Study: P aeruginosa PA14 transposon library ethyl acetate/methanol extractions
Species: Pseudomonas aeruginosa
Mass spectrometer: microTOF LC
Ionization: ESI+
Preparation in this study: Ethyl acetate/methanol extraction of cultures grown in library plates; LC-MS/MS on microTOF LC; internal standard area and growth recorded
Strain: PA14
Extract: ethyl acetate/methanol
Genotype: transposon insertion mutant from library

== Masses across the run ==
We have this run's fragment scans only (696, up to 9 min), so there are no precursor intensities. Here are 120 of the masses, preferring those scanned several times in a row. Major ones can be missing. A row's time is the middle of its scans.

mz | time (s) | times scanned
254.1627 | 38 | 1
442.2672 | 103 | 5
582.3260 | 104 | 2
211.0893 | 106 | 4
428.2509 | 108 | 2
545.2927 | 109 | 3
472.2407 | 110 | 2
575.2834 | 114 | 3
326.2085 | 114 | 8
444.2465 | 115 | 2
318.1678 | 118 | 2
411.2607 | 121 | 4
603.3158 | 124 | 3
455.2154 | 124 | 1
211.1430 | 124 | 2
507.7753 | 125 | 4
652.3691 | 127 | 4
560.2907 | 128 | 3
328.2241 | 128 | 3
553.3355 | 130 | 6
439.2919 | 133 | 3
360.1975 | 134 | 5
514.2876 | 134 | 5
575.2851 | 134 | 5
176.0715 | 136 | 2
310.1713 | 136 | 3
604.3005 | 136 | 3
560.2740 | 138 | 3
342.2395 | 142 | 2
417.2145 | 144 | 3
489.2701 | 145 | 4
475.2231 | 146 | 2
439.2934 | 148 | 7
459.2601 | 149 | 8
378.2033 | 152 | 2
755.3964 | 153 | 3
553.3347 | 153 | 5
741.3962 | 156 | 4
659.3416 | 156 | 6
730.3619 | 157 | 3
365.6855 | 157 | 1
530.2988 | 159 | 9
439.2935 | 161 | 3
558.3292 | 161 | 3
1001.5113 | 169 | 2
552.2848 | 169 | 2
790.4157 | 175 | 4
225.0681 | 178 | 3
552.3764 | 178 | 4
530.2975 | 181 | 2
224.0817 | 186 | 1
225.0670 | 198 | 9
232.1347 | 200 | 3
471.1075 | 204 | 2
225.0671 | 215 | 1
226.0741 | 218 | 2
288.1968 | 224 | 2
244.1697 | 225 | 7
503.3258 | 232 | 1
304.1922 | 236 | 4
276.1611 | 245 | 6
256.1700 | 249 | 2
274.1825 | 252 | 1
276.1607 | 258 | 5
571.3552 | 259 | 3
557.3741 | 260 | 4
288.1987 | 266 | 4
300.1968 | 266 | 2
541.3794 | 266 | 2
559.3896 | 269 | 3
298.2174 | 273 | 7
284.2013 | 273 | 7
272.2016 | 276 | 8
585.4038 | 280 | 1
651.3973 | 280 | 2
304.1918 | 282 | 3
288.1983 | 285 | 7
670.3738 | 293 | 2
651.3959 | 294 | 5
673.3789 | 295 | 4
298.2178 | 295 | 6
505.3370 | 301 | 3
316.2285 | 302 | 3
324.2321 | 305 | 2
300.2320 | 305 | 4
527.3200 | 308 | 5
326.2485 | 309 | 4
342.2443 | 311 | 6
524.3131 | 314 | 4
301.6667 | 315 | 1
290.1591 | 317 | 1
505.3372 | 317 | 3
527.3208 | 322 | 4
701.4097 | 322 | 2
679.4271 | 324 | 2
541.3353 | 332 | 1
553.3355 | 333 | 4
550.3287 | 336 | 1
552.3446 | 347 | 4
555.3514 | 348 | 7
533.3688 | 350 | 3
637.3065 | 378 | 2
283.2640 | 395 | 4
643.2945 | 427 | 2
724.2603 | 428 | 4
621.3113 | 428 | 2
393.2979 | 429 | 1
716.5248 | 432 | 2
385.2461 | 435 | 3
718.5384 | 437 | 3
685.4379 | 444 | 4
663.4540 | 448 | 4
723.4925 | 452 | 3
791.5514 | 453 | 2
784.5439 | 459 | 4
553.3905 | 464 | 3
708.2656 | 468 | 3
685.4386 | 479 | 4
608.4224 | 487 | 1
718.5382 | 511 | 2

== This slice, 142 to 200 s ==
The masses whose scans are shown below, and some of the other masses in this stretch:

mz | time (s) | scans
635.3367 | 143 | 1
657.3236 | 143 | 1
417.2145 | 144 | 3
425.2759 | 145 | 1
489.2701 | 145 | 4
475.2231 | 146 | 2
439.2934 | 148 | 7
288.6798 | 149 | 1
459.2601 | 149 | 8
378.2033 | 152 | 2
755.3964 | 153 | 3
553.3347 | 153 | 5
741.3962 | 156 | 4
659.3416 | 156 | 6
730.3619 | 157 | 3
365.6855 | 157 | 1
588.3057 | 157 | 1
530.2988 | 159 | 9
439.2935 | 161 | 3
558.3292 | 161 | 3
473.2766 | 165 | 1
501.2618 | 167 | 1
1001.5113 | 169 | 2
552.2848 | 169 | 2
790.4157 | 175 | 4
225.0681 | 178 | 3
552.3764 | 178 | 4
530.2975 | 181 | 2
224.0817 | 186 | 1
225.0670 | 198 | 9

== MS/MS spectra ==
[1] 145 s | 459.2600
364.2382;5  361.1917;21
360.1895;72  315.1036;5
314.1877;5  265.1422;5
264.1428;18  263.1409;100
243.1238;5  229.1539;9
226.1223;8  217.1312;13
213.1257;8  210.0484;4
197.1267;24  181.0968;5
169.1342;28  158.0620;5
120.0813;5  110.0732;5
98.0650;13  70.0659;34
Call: Likely formula C24H34N4O5 ([M+H]+, ion C24H35N4O5+).
Fragment ions: 364.2382 C23H30N3O+ (loss of CH5NO4) | 360.1895 C19H26N3O4+ (loss of C5H9NO) | 229.1539 C11H21N2O3+ | 226.1223 C15H16NO+ | 181.0968 C9H13N2O2+ | 169.1342 C9H17N2O+ | 120.0813 C8H10N+ | 70.0659 C4H8N+
Possible structures for C24H34N4O5 [M+H]+ (probability): 0.09 CC(C)C(N)C(=O)N1CCCC1C(=O)N1CCCC1C(=O)NC(Cc1ccccc1)C(=O)O (in silico) | 0.05 CC(C)C(NC(=O)C1CCCN1)C(=O)N1CCCC1C(=O)NC(Cc1ccccc1)C(=O)O (in silico) | 0.04 CC(C)C(N)C(=O)N1CCCC1C(=O)NC(Cc1ccccc1)C(=O)N1CCCC1C(=O)O (in silico) | 0.82 not listed

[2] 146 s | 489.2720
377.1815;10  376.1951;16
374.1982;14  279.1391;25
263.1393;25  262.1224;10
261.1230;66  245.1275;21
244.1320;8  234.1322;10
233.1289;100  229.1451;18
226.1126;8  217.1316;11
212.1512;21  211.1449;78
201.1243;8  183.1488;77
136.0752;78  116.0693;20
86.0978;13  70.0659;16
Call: Tentative composition C25H37N4O6+. This scan alone may not settle the call.
Fragment ions: 376.1951 C24H26NO3+ | 374.1982 C21H28NO5+ (loss of C4H9N3O) | 279.1391 C19H19O2+ | 263.1393 C14H19N2O3+ | 262.1224 C18H16NO+ | 261.1230 C14H17N2O3+ | 245.1275 C14H17N2O2+ | 233.1289 C13H17N2O2+ | 211.1449 C11H19N2O2+ | 201.1243 C9H17N2O3+ | 183.1488 C10H19N2O+ | 136.0752 C8H10NO+ | 86.0978 C5H12N+ | 70.0659 C4H8N+
Possible structures for C25H36N4O6 [M+H]+ (probability): 0.21 CC(C)CC(N)C(=O)N1CCCC1C(=O)NC(Cc1ccc(O)cc1)C(=O)N1CCCC1C(=O)O | 0.03 CCC(C)C(N)C(=O)N1CCCC1C(=O)NC(Cc1ccc(O)cc1)C(=O)N1CCCC1C(=O)O (in silico) | 0.76 not listed

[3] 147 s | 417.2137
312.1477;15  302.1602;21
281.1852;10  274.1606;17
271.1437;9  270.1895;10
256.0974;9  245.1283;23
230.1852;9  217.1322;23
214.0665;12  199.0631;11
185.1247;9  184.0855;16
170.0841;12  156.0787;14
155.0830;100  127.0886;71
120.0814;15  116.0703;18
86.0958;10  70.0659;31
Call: Likely formula C21H28N4O5 ([M+H]+, ion C21H29N4O5+). This scan alone may not settle the call.
Fragment ions: 274.1606 C20H20N+ | 271.1437 C16H19N2O2+ (loss of C5H10N2O3) | 256.0974 C15H14NO3+ (loss of C6H15N3O2) | 245.1283 C14H17N2O2+ (loss of C7H12N2O3) | 230.1852 C11H24N3O2+ (loss of C10H5NO3) | 217.1322 C13H17N2O+ | 184.0855 C11H10N3+ | 155.0830 C7H11N2O2+ | 120.0814 C8H10N+ | 116.0703 C5H10NO2+ | 86.0958 C5H12N+ | 70.0659 C4H8N+
Possible structures for C21H28N4O5 [M+H]+ (probability): 0.08 NC(Cc1ccccc1)C(=O)N1CCCC1C(=O)NCC(=O)N1CCCC1C(=O)O | 0.04 O=C(CNC(=O)C1CCCN1)NC(Cc1ccccc1)C(=O)N1CCCC1C(=O)O (in silico) | 0.03 NCC(=O)N1CCCC1C(=O)NC(Cc1ccccc1)C(=O)N1CCCC1C(=O)O (in silico) | 0.85 not listed

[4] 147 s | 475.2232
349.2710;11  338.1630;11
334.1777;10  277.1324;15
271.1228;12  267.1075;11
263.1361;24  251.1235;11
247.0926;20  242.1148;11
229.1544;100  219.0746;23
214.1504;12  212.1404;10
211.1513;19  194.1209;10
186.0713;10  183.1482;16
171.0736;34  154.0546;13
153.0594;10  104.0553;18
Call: Likely formula C20H34N4O7S ([M+H]+, ion C20H35N4O7S+). This scan alone may not settle the call.
Fragment ions: 229.1544 C11H21N2O3+ | 212.1404 C10H18N3O2+ | 211.1513 C13H23S+ | 194.1209 C8H20NO2S+ | 183.1482 C10H19N2O+ | 154.0546 C4H12NO3S+ | 153.0594 C5H13O3S+

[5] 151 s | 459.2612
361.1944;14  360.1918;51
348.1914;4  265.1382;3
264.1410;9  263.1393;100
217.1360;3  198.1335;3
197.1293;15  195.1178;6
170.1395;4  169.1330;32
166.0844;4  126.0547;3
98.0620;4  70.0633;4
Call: Tentative composition C24H35N4O5+. This scan alone may not settle the call.
Fragment ions: 360.1918 C19H26N3O4+ (loss of C5H9NO) | 348.1914 C18H26N3O4+ (loss of C6H9NO) | 263.1393 C14H19N2O3+ (loss of C10H16N2O2) | 197.1293 C10H17N2O2+ | 195.1178 C15H15+ | 169.1330 C9H17N2O+ | 70.0633 C4H8N+
Possible structures for C24H34N4O5 [M+H]+ (probability): 0.08 CC(C)C(N)C(=O)N1CCCC1C(=O)N1CCCC1C(=O)NC(Cc1ccccc1)C(=O)O (in silico) | 0.04 CC(C)C(NC(=O)C1CCCN1)C(=O)N1CCCC1C(=O)NC(Cc1ccccc1)C(=O)O (in silico) | 0.03 CC(C)C(N)C(=O)N1CCCC1C(=O)NC(Cc1ccccc1)C(=O)N1CCCC1C(=O)O (in silico) | 0.85 not listed

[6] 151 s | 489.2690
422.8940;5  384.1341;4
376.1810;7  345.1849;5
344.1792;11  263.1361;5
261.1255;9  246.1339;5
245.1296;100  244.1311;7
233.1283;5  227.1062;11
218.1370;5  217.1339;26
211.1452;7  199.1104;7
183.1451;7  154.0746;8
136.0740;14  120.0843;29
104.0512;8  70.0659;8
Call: [M+H]+ of C25H36N4O6; a weak lead is CC(C)CC(N)C(=O)N1CCCC1C(=O)NC(Cc1ccc(O)cc1)C(=O)N1CCCC1C(=O)O or something close to it. Class: Polypeptides. This scan alone may not settle the call.
Fragment ions: 233.1283 C13H17N2O2+ | 227.1062 C15H15O2+ | 217.1339 C13H17N2O+ | 211.1452 C11H19N2O2+ | 104.0512 C7H6N+ | 70.0659 C4H8N+
Possible structures for C25H36N4O6 [M+H]+ (probability): 0.27 CC(C)CC(N)C(=O)N1CCCC1C(=O)NC(Cc1ccc(O)cc1)C(=O)N1CCCC1C(=O)O | 0.04 CCC(C)C(N)C(=O)N1CCCC1C(=O)NC(Cc1ccc(O)cc1)C(=O)N1CCCC1C(=O)O (in silico) | 0.69 not listed

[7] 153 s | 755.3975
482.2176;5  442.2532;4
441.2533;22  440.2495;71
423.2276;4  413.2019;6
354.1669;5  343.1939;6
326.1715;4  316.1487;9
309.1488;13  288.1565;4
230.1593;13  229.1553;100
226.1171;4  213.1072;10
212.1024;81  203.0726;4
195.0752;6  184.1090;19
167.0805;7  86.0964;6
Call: Likely formula C33H54N8O12 ([M+H]+, ion C33H55N8O12+).
Fragment ions: 229.1553 C11H21N2O3+ | 212.1024 C9H14N3O3+ | 184.1090 C8H14N3O2+ | 86.0964 C5H12N+

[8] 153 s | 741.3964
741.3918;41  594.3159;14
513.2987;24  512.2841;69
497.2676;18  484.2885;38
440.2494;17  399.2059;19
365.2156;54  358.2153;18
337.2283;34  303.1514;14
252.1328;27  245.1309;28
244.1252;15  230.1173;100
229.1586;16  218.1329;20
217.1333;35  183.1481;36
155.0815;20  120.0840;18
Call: [M+H]+ of C36H52N8O9; a weak lead is CCC(C)C(NC(=O)C1CCCN1C(=O)CNC(=O)C1CCCN1C(=O)C(N)Cc1ccccc1)C(=O)N1CCCC1C(=O)NC(CC(N)=O)C(=O)O or something close to it.
Fragment ions: 741.3918 C36H53N8O9+ precursor | 244.1252 C5H18N5O6+ | 229.1586 C16H21O+ | 217.1333 C13H17N2O+ | 183.1481 C10H19N2O+ | 155.0815 C7H11N2O2+

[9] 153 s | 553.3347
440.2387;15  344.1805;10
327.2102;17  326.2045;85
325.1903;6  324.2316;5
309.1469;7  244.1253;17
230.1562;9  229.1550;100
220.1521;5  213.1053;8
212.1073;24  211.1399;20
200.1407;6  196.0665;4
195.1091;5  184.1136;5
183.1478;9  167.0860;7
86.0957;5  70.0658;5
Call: [M+H]+ of C26H44N6O7; a weak lead is CCC(C)C(NC(=O)C(N)CC(N)=O)C(=O)N1CCCC1C(=O)N1CCCC1C(=O)NC(CC(C)C)C(=O)O or something close to it. This scan alone may not settle the call.
Fragment ions: 440.2387 C21H34N3O7+ (loss of C5H11N3) | 344.1805 C15H26N3O6+ | 325.1903 C15H25N4O4+ | 309.1469 C15H21N2O5+ | 244.1253 C5H18N5O6+ | 229.1550 C11H21N2O3+ | 212.1073 C14H14NO+ | 211.1399 C6H19N4O4+ | 195.1091 C5H15N4O4+ | 184.1136 C13H14N+ | 167.0860 C13H11+ | 86.0957 C5H12N+ | 70.0658 C4H8N+
Possible structures for C26H44N6O7 [M+H]+ (probability): 0.25 CCC(C)C(NC(=O)C(N)CC(N)=O)C(=O)N1CCCC1C(=O)N1CCCC1C(=O)NC(CC(C)C)C(=O)O | 0.07 CCC(C)C(NC(=O)C1CCCN1C(=O)C1CCCN1C(=O)C(NC(=O)C(N)CC(N)=O)C(C)CC)C(=O)O (in silico) | 0.68 not listed

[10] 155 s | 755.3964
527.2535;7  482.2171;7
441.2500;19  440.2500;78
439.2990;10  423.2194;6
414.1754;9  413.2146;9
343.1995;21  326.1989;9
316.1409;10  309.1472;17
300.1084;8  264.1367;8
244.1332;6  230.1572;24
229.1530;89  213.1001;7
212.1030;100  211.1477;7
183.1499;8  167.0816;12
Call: Likely formula C33H54N8O12 ([M+H]+, ion C33H55N8O12+).
Fragment ions: 212.1030 C9H14N3O3+ | 211.1477 C16H19+ | 183.1499 C10H19N2O+ | 167.0816 C8H11N2O2+

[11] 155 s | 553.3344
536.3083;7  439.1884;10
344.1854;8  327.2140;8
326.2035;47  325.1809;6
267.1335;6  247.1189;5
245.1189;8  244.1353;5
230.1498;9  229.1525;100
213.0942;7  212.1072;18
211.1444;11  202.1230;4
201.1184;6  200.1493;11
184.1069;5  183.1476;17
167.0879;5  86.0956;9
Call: Tentative composition C26H45N6O7+.
Fragment ions: 536.3083 C26H42N5O7+ (loss of NH3) | 439.1884 C18H27N6O7+ (loss of C8H18) | 325.1809 C10H25N6O6+ | 244.1353 C15H18NO2+ | 230.1498 C10H20N3O3+ | 229.1525 C11H21N2O3+ | 212.1072 C14H14NO+ | 211.1444 C11H19N2O2+ | 202.1230 C13H16NO+ | 200.1493 C8H18N5O+ | 184.1069 C8H14N3O2+ | 86.0956 C5H12N+

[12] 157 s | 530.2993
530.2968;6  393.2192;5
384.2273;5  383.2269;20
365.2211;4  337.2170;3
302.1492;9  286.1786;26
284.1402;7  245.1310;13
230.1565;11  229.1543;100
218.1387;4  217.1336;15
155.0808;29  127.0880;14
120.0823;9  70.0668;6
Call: [M+H]+ of C27H39N5O6; a weak lead is CCC(C)C(NC(=O)C1CCCN1C(=O)CNC(=O)C1CCCN1C(=O)C(N)Cc1ccccc1)C(=O)O or something close to it. Class: Polypeptides.
Fragment ions: 530.2968 C27H40N5O6+ precursor | 393.2192 C24H29N2O3+ (loss of C3H11N3O3) | 229.1543 C11H21N2O3+ | 217.1336 C13H17N2O+ | 155.0808 C7H11N2O2+ | 127.0880 C6H11N2O+ | 120.0823 C8H10N+ | 70.0668 C4H8N+
Possible structures for C27H39N5O6 [M+H]+ (probability): 0.36 CCC(C)C(NC(=O)C1CCCN1C(=O)CNC(=O)C1CCCN1C(=O)C(N)Cc1ccccc1)C(=O)O | 0.08 CC(C)CC(NC(=O)C1CCCN1C(=O)CNC(=O)C1CCCN1C(=O)C(N)Cc1ccccc1)C(=O)O (in silico) | 0.04 CCC(C)C(NC(=O)C1CCCN1C(=O)C(Cc1ccccc1)NC(=O)C1CCCN1C(=O)CN)C(=O)O | 0.52 not listed

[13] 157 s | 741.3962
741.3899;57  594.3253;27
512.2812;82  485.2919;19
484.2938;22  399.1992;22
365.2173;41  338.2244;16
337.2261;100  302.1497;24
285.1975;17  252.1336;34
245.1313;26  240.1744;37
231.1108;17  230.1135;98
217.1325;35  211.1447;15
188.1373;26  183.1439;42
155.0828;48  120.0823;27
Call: [M+H]+ of C36H52N8O9; a weak lead is CCC(C)C(NC(=O)C1CCCN1C(=O)CNC(=O)C1CCCN1C(=O)C(N)Cc1ccccc1)C(=O)N1CCCC1C(=O)NC(CC(N)=O)C(=O)O or something close to it.
Fragment ions: 741.3899 C36H53N8O9+ precursor | 338.2244 C21H28N3O+ | 302.1497 C16H20N3O3+ | 252.1336 C12H18N3O3+ | 240.1744 C17H22N+ | 217.1325 C13H17N2O+ | 211.1447 C11H19N2O2+ | 155.0828 C7H11N2O2+ | 120.0823 C8H10N+

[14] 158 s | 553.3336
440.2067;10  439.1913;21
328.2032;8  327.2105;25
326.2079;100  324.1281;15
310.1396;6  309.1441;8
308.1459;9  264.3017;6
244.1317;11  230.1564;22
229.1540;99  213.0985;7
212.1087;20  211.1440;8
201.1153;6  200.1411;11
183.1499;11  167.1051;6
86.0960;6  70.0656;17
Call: [M+H]+ of C26H44N6O7; a weak lead is CCC(C)C(NC(=O)C(N)CC(N)=O)C(=O)N1CCCC1C(=O)N1CCCC1C(=O)NC(CC(C)C)C(=O)O or something close to it. This scan alone may not settle the call.
Fragment ions: 439.1913 C18H27N6O7+ (loss of C8H18) | 324.1281 C13H18N5O5+ | 310.1396 C14H20N3O5+ | 229.1540 C11H21N2O3+ | 212.1087 C14H14NO+ | 211.1440 C11H19N2O2+ | 183.1499 C10H19N2O+ | 86.0960 C5H12N+ | 70.0656 C4H8N+
Possible structures for C26H44N6O7 [M+H]+ (probability): 0.25 CCC(C)C(NC(=O)C(N)CC(N)=O)C(=O)N1CCCC1C(=O)N1CCCC1C(=O)NC(CC(C)C)C(=O)O | 0.07 CCC(C)C(NC(=O)C1CCCN1C(=O)C1CCCN1C(=O)C(NC(=O)C(N)CC(N)=O)C(C)CC)C(=O)O (in silico) | 0.68 not listed

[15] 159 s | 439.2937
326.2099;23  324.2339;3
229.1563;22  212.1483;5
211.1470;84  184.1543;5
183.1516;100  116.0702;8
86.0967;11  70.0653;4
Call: Likely formula C22H38N4O5 ([M+H]+, ion C22H39N4O5+). Class: Polypeptides.
Fragment ions: 211.1470 C16H19+ | 116.0702 C5H10NO2+ | 86.0967 C5H12N+
Possible structures for C22H38N4O5 [M+H]+ (probability): 0.07 CC(C)CC(N)C(=O)N1CCCC1C(=O)NC(CC(C)C)C(=O)N1CCCC1C(=O)O (in silico) | 0.04 CCC(C)C(N)C(=O)N1CCCC1C(=O)NC(CC(C)C)C(=O)N1CCCC1C(=O)O (in silico) | 0.03 CCC(C)C(NC(=O)C1CCCN1C(=O)C(N)CC(C)C)C(=O)N1CCCC1C(=O)O (in silico) | 0.86 not listed

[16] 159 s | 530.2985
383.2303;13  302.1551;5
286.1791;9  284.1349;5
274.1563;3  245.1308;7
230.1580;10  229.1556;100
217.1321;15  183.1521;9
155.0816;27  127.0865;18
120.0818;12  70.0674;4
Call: [M+H]+ of C27H39N5O6; a weak lead is CCC(C)C(NC(=O)C1CCCN1C(=O)CNC(=O)C1CCCN1C(=O)C(N)Cc1ccccc1)C(=O)O or something close to it.
Fragment ions: 284.1349 C11H18N5O4+ | 229.1556 C11H21N2O3+ | 155.0816 C7H11N2O2+ | 127.0865 C6H11N2O+ | 120.0818 C8H10N+
Possible structures for C27H39N5O6 [M+H]+ (probability): 0.36 CCC(C)C(NC(=O)C1CCCN1C(=O)CNC(=O)C1CCCN1C(=O)C(N)Cc1ccccc1)C(=O)O | 0.08 CC(C)CC(NC(=O)C1CCCN1C(=O)CNC(=O)C1CCCN1C(=O)C(N)Cc1ccccc1)C(=O)O (in silico) | 0.04 CCC(C)C(NC(=O)C1CCCN1C(=O)C(Cc1ccccc1)NC(=O)C1CCCN1C(=O)CN)C(=O)O | 0.52 not listed

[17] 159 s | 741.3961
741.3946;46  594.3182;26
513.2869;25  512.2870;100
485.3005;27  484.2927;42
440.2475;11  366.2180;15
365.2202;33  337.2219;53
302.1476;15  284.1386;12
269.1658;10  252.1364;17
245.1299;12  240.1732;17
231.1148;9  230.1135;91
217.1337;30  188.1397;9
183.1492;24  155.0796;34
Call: [M+H]+ of C36H52N8O9; a weak lead is CCC(C)C(NC(=O)C1CCCN1C(=O)CNC(=O)C1CCCN1C(=O)C(N)Cc1ccccc1)C(=O)N1CCCC1C(=O)NC(CC(N)=O)C(=O)O or something close to it. Class: Polypeptides.
Fragment ions: 741.3946 C36H53N8O9+ precursor | 217.1337 C13H17N2O+ | 188.1397 C8H18N3O2+ | 183.1492 C10H19N2O+

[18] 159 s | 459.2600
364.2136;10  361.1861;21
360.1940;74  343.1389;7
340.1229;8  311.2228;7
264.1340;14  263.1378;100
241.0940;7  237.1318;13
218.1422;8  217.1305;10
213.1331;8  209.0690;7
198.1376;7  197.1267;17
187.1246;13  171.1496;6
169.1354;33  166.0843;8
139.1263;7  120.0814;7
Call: Likely formula C24H34N4O5 ([M+H]+, ion C24H35N4O5+).
Fragment ions: 364.2136 C20H30NO5+ (loss of C4H5N3) | 361.1861 C18H25N4O4+ (loss of C6H10O) | 360.1940 C19H26N3O4+ (loss of C5H9NO) | 343.1389 C17H19N4O4+ (loss of C7H16O) | 264.1340 C13H18N3O3+ (loss of C11H17NO2) | 241.0940 C9H13N4O4+ | 217.1305 C8H17N4O3+ | 213.1331 C9H17N4O2+ | 187.1246 C12H15N2+ | 171.1496 C9H19N2O+ | 169.1354 C9H17N2O+ | 120.0814 C8H10N+
Possible structures for C24H34N4O5 [M+H]+ (probability): 0.08 CC(C)C(N)C(=O)N1CCCC1C(=O)N1CCCC1C(=O)NC(Cc1ccccc1)C(=O)O (in silico) | 0.04 CC(C)C(NC(=O)C1CCCN1)C(=O)N1CCCC1C(=O)NC(Cc1ccccc1)C(=O)O (in silico) | 0.88 not listed

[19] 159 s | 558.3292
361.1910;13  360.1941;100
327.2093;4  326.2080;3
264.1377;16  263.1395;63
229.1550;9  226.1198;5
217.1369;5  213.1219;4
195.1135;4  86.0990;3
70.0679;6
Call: Likely CC(C)C(N)C(=O)NC(C(=O)N1CCCC1C(=O)N1CCCC1C(=O)NC(Cc1ccccc1)C(=O)O)C(C)C or a close isomer (C29H43N5O6, [M+H]+).
Fragment ions: 361.1910 C18H25N4O4+ (loss of C11H19NO2) | 360.1941 C19H26N3O4+ (loss of C10H18N2O2) | 264.1377 C18H18NO+ | 263.1395 C14H19N2O3+ | 229.1550 C11H21N2O3+ | 226.1198 C10H16N3O3+ | 195.1135 C10H15N2O2+

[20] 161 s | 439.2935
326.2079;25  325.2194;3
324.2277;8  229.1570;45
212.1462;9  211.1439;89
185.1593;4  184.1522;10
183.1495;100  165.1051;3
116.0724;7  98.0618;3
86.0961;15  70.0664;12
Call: Likely formula C22H38N4O5 ([M+H]+, ion C22H39N4O5+). This scan alone may not settle the call.
Fragment ions: 324.2277 C17H30N3O3+ (loss of C5H9NO2) | 211.1439 C11H19N2O2+ | 183.1495 C10H19N2O+ | 116.0724 C5H10NO2+ | 86.0961 C5H12N+ | 70.0664 C4H8N+

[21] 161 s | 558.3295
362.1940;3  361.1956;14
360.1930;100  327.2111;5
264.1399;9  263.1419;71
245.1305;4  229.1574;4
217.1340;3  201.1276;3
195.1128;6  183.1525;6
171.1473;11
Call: Likely CC(C)C(N)C(=O)NC(C(=O)N1CCCC1C(=O)N1CCCC1C(=O)NC(Cc1ccccc1)C(=O)O)C(C)C or a close isomer (C29H43N5O6, [M+H]+).
Fragment ions: 360.1930 C19H26N3O4+ (loss of C10H18N2O2) | 264.1399 C18H18NO+ | 229.1574 C16H21O+ | 195.1128 C10H15N2O2+

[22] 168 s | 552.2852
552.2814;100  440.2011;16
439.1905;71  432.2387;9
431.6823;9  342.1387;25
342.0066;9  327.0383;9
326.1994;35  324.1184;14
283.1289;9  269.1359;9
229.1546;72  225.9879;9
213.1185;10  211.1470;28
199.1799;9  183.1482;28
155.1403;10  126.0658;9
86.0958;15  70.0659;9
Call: [M+Na]+ of C27H39N5O6; a weak lead is CCC(C)C(NC(=O)C1CCCN1C(=O)CNC(=O)C1CCCN1C(=O)C(N)Cc1ccccc1)C(=O)O or something close to it. Another ion of the same compound would help confirm this.
Fragment ions: 552.2814 C27H39N5NaO6+ precursor | 199.1799 C11H23N2O+ | 126.0658 C5H8N3O+ | 86.0958 C5H12N+ | 70.0659 C4H8N+

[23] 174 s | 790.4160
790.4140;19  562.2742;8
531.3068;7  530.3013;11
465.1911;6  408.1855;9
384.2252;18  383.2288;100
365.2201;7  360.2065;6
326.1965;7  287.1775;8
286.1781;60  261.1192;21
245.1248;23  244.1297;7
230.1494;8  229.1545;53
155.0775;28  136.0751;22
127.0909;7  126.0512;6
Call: [M+H]+ of C41H55N7O9; a weak lead is CCC(C)C(NC(=O)C1CCCN1C(=O)CNC(=O)C1CCCN1C(=O)C(Cc1ccccc1)NC(=O)C1CCCN1C(=O)C(N)Cc1ccc(O)cc1)C(=O)O or something close to it.
Fragment ions: 790.4140 C41H56N7O9+ precursor | 261.1192 C9H17N4O5+ | 245.1248 C9H17N4O4+ | 230.1494 C10H20N3O3+ | 229.1545 C11H21N2O3+ | 136.0751 C8H10NO+

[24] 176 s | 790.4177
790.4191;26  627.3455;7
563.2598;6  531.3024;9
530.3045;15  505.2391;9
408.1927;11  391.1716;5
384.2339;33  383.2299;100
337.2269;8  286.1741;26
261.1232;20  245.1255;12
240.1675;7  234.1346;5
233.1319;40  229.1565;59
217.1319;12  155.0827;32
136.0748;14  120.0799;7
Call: [M+H]+ of C41H55N7O9; a weak lead is CCC(C)C(NC(=O)C1CCCN1C(=O)CNC(=O)C1CCCN1C(=O)C(Cc1ccccc1)NC(=O)C1CCCN1C(=O)C(N)Cc1ccc(O)cc1)C(=O)O or something close to it.
Fragment ions: 790.4191 C41H56N7O9+ precursor | 261.1232 C14H17N2O3+ | 240.1675 C7H22N5O4+ | 233.1319 C18H17+ | 155.0827 C7H11N2O2+ | 136.0748 C8H10NO+ | 120.0799 C8H10N+

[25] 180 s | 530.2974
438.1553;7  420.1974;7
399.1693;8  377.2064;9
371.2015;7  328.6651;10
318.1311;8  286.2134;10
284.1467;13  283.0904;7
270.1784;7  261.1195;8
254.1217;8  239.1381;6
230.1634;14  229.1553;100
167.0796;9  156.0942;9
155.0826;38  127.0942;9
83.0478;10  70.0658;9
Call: [M+H]+ of C27H39N5O6; a weak lead is CCC(C)C(NC(=O)C1CCCN1C(=O)CNC(=O)C1CCCN1C(=O)C(N)Cc1ccccc1)C(=O)O or something close to it. Class: Polypeptides. This scan alone may not settle the call.
Fragment ions: 399.1693 C20H23N4O5+ (loss of C7H17NO) | 377.2064 C20H29N2O5+ (loss of C7H11N3O) | 318.1311 C17H20NO5+ | 283.0904 C12H15N2O6+ | 261.1195 C9H17N4O5+ | 239.1381 C12H19N2O3+ | 229.1553 C11H21N2O3+ | 155.0826 C7H11N2O2+ | 70.0658 C4H8N+
Possible structures for C27H39N5O6 [M+H]+ (probability): 0.33 CCC(C)C(NC(=O)C1CCCN1C(=O)CNC(=O)C1CCCN1C(=O)C(N)Cc1ccccc1)C(=O)O | 0.07 CC(C)CC(NC(=O)C1CCCN1C(=O)CNC(=O)C1CCCN1C(=O)C(N)Cc1ccccc1)C(=O)O (in silico) | 0.03 CCC(C)C(NC(=O)C1CCCN1C(=O)C(Cc1ccccc1)NC(=O)C1CCCN1C(=O)CN)C(=O)O | 0.57 not listed

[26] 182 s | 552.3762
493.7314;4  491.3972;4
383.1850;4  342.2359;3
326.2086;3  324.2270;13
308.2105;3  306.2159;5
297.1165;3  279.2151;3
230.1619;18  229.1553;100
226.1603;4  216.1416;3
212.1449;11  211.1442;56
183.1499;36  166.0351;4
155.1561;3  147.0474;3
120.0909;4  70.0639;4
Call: Likely formula C28H49N5O6 ([M+H]+, ion C28H50N5O6+).
Fragment ions: 230.1619 C9H20N5O2+ | 229.1553 C11H21N2O3+ | 211.1442 C11H19N2O2+ | 183.1499 C10H19N2O+ | 70.0639 C4H8N+
Possible structures for C28H49N5O6 [M+H]+ (probability): 0.15 CC(C)CC(N)C(=O)N1CCCC1C(=O)NC(CC(C)C)C(=O)N1CCCC1C(=O)NC(CC(C)C)C(=O)O | 0.03 CCC(C)C(N)C(=O)N1CCCC1C(=O)NC(C(=O)N1CCCC1C(=O)NC(C(=O)O)C(C)CC)C(C)CC (in silico) | 0.82 not listed

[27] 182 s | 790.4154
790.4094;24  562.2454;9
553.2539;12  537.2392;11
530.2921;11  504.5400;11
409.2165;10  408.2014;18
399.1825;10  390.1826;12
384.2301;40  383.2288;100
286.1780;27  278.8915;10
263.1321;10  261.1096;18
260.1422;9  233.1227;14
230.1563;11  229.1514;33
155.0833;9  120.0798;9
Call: Likely CCC(C)C(NC(=O)C1CCCN1C(=O)CNC(=O)C1CCCN1C(=O)C(Cc1ccccc1)NC(=O)C1CCCN1C(=O)C(N)Cc1ccc(O)cc1)C(=O)O or a close isomer (C41H55N7O9, [M+H]+).
Fragment ions: 790.4094 C41H56N7O9+ precursor | 233.1227 C8H17N4O4+ | 155.0833 C7H11N2O2+ | 120.0798 C8H10N+

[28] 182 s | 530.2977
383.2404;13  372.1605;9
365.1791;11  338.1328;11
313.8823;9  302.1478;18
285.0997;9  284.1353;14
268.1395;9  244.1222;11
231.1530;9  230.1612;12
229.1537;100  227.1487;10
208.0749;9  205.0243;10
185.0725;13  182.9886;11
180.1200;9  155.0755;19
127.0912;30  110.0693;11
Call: [M+H]+ of C27H39N5O6; a weak lead is CCC(C)C(NC(=O)C1CCCN1C(=O)CNC(=O)C1CCCN1C(=O)C(N)Cc1ccccc1)C(=O)O or something close to it. Class: Polypeptides. This scan alone may not settle the call.
Fragment ions: 372.1605 C24H22NO3+ | 365.1791 C17H25N4O5+ (loss of C10H15NO) | 338.1328 C15H20N3O6+ (loss of C12H20N2) | 284.1353 C11H18N5O4+ | 268.1395 C11H18N5O3+ | 244.1222 C5H18N5O6+ | 230.1612 C9H20N5O2+ | 229.1537 C11H21N2O3+ | 227.1487 C10H19N4O2+ | 208.0749 C14H10NO+ | 205.0243 C9H5N2O4+ | 185.0725 C11H9N2O+ | 110.0693 C5H8N3+
Possible structures for C27H39N5O6 [M+H]+ (probability): 0.33 CCC(C)C(NC(=O)C1CCCN1C(=O)CNC(=O)C1CCCN1C(=O)C(N)Cc1ccccc1)C(=O)O | 0.07 CC(C)CC(NC(=O)C1CCCN1C(=O)CNC(=O)C1CCCN1C(=O)C(N)Cc1ccccc1)C(=O)O (in silico) | 0.03 CCC(C)C(NC(=O)C1CCCN1C(=O)C(Cc1ccccc1)NC(=O)C1CCCN1C(=O)CN)C(=O)O | 0.57 not listed

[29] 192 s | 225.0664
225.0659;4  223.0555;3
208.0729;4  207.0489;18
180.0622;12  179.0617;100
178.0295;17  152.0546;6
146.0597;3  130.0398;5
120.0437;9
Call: Likely phenazine-1-carboxylic acid, O=C(O)c1cccc2nc3ccccc3nc12 or a close isomer (C13H8N2O2, [M+H]+). This scan alone may not settle the call.
Fragment ions: 225.0659 C13H9N2O2+ precursor | 179.0617 C12H7N2+ (loss of CH2O2) | 120.0437 C7H6NO+ (loss of C6H3NO)
Possible structures for C13H8N2O2 [M+H]+ (probability): 0.47 phenazine-1-carboxylic acid, O=C(O)c1cccc2nc3ccccc3nc12 | 0.53 not listed

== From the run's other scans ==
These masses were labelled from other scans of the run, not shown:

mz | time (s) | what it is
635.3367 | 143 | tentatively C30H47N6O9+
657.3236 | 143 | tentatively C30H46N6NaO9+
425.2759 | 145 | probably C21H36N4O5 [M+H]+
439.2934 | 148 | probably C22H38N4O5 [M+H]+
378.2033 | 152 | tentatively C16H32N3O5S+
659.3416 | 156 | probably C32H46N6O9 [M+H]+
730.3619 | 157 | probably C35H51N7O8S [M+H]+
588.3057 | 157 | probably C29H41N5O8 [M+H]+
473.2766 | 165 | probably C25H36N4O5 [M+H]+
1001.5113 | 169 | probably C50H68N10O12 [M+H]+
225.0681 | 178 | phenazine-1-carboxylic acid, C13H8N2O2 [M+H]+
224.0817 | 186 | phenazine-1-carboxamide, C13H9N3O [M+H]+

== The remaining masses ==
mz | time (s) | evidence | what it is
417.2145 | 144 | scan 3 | probably C21H28N4O5 [M+H]+
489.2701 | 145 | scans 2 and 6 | tentatively CC(C)CC(N)C(=O)N1CCCC1C(=O)NC(Cc1ccc(O)cc1)C(=O)N1CCCC1C(=O)O or an isomer, C25H36N4O6 [M+H]+
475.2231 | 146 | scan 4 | probably C20H34N4O7S [M+H]+
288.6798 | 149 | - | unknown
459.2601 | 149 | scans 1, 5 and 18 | probably C24H34N4O5 [M+H]+
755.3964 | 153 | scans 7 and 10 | probably C33H54N8O12 [M+H]+
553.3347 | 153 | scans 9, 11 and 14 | tentatively CCC(C)C(NC(=O)C(N)CC(N)=O)C(=O)N1CCCC1C(=O)N1CCCC1C(=O)NC(CC(C)C)C(=O)O or an isomer, C26H44N6O7 [M+H]+
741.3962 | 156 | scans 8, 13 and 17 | tentatively CCC(C)C(NC(=O)C1CCCN1C(=O)CNC(=O)C1CCCN1C(=O)C(N)Cc1ccccc1)C(=O)N1CCCC1C(=O)NC(CC(N)=O)C(=O)O or an isomer, C36H52N8O9 [M+H]+
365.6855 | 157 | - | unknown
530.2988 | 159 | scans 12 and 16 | tentatively CCC(C)C(NC(=O)C1CCCN1C(=O)CNC(=O)C1CCCN1C(=O)C(N)Cc1ccccc1)C(=O)O or an isomer, C27H39N5O6 [M+H]+
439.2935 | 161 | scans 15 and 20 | probably C22H38N4O5 [M+H]+
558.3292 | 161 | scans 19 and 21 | likely CC(C)C(N)C(=O)NC(C(=O)N1CCCC1C(=O)N1CCCC1C(=O)NC(Cc1ccccc1)C(=O)O)C(C)C or an isomer, C29H43N5O6 [M+H]+
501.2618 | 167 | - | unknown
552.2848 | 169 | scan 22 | tentatively CCC(C)C(NC(=O)C1CCCN1C(=O)CNC(=O)C1CCCN1C(=O)C(N)Cc1ccccc1)C(=O)O or an isomer, C27H39N5O6 [M+Na]+
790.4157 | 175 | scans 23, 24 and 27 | likely CCC(C)C(NC(=O)C1CCCN1C(=O)CNC(=O)C1CCCN1C(=O)C(Cc1ccccc1)NC(=O)C1CCCN1C(=O)C(N)Cc1ccc(O)cc1)C(=O)O or an isomer, C41H55N7O9 [M+H]+
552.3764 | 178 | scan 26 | probably C28H49N5O6 [M+H]+
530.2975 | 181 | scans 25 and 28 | tentatively CCC(C)C(NC(=O)C1CCCN1C(=O)CNC(=O)C1CCCN1C(=O)C(N)Cc1ccccc1)C(=O)O or an isomer, C27H39N5O6 [M+H]+
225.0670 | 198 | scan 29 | likely phenazine-1-carboxylic acid or an isomer, C13H8N2O2 [M+H]+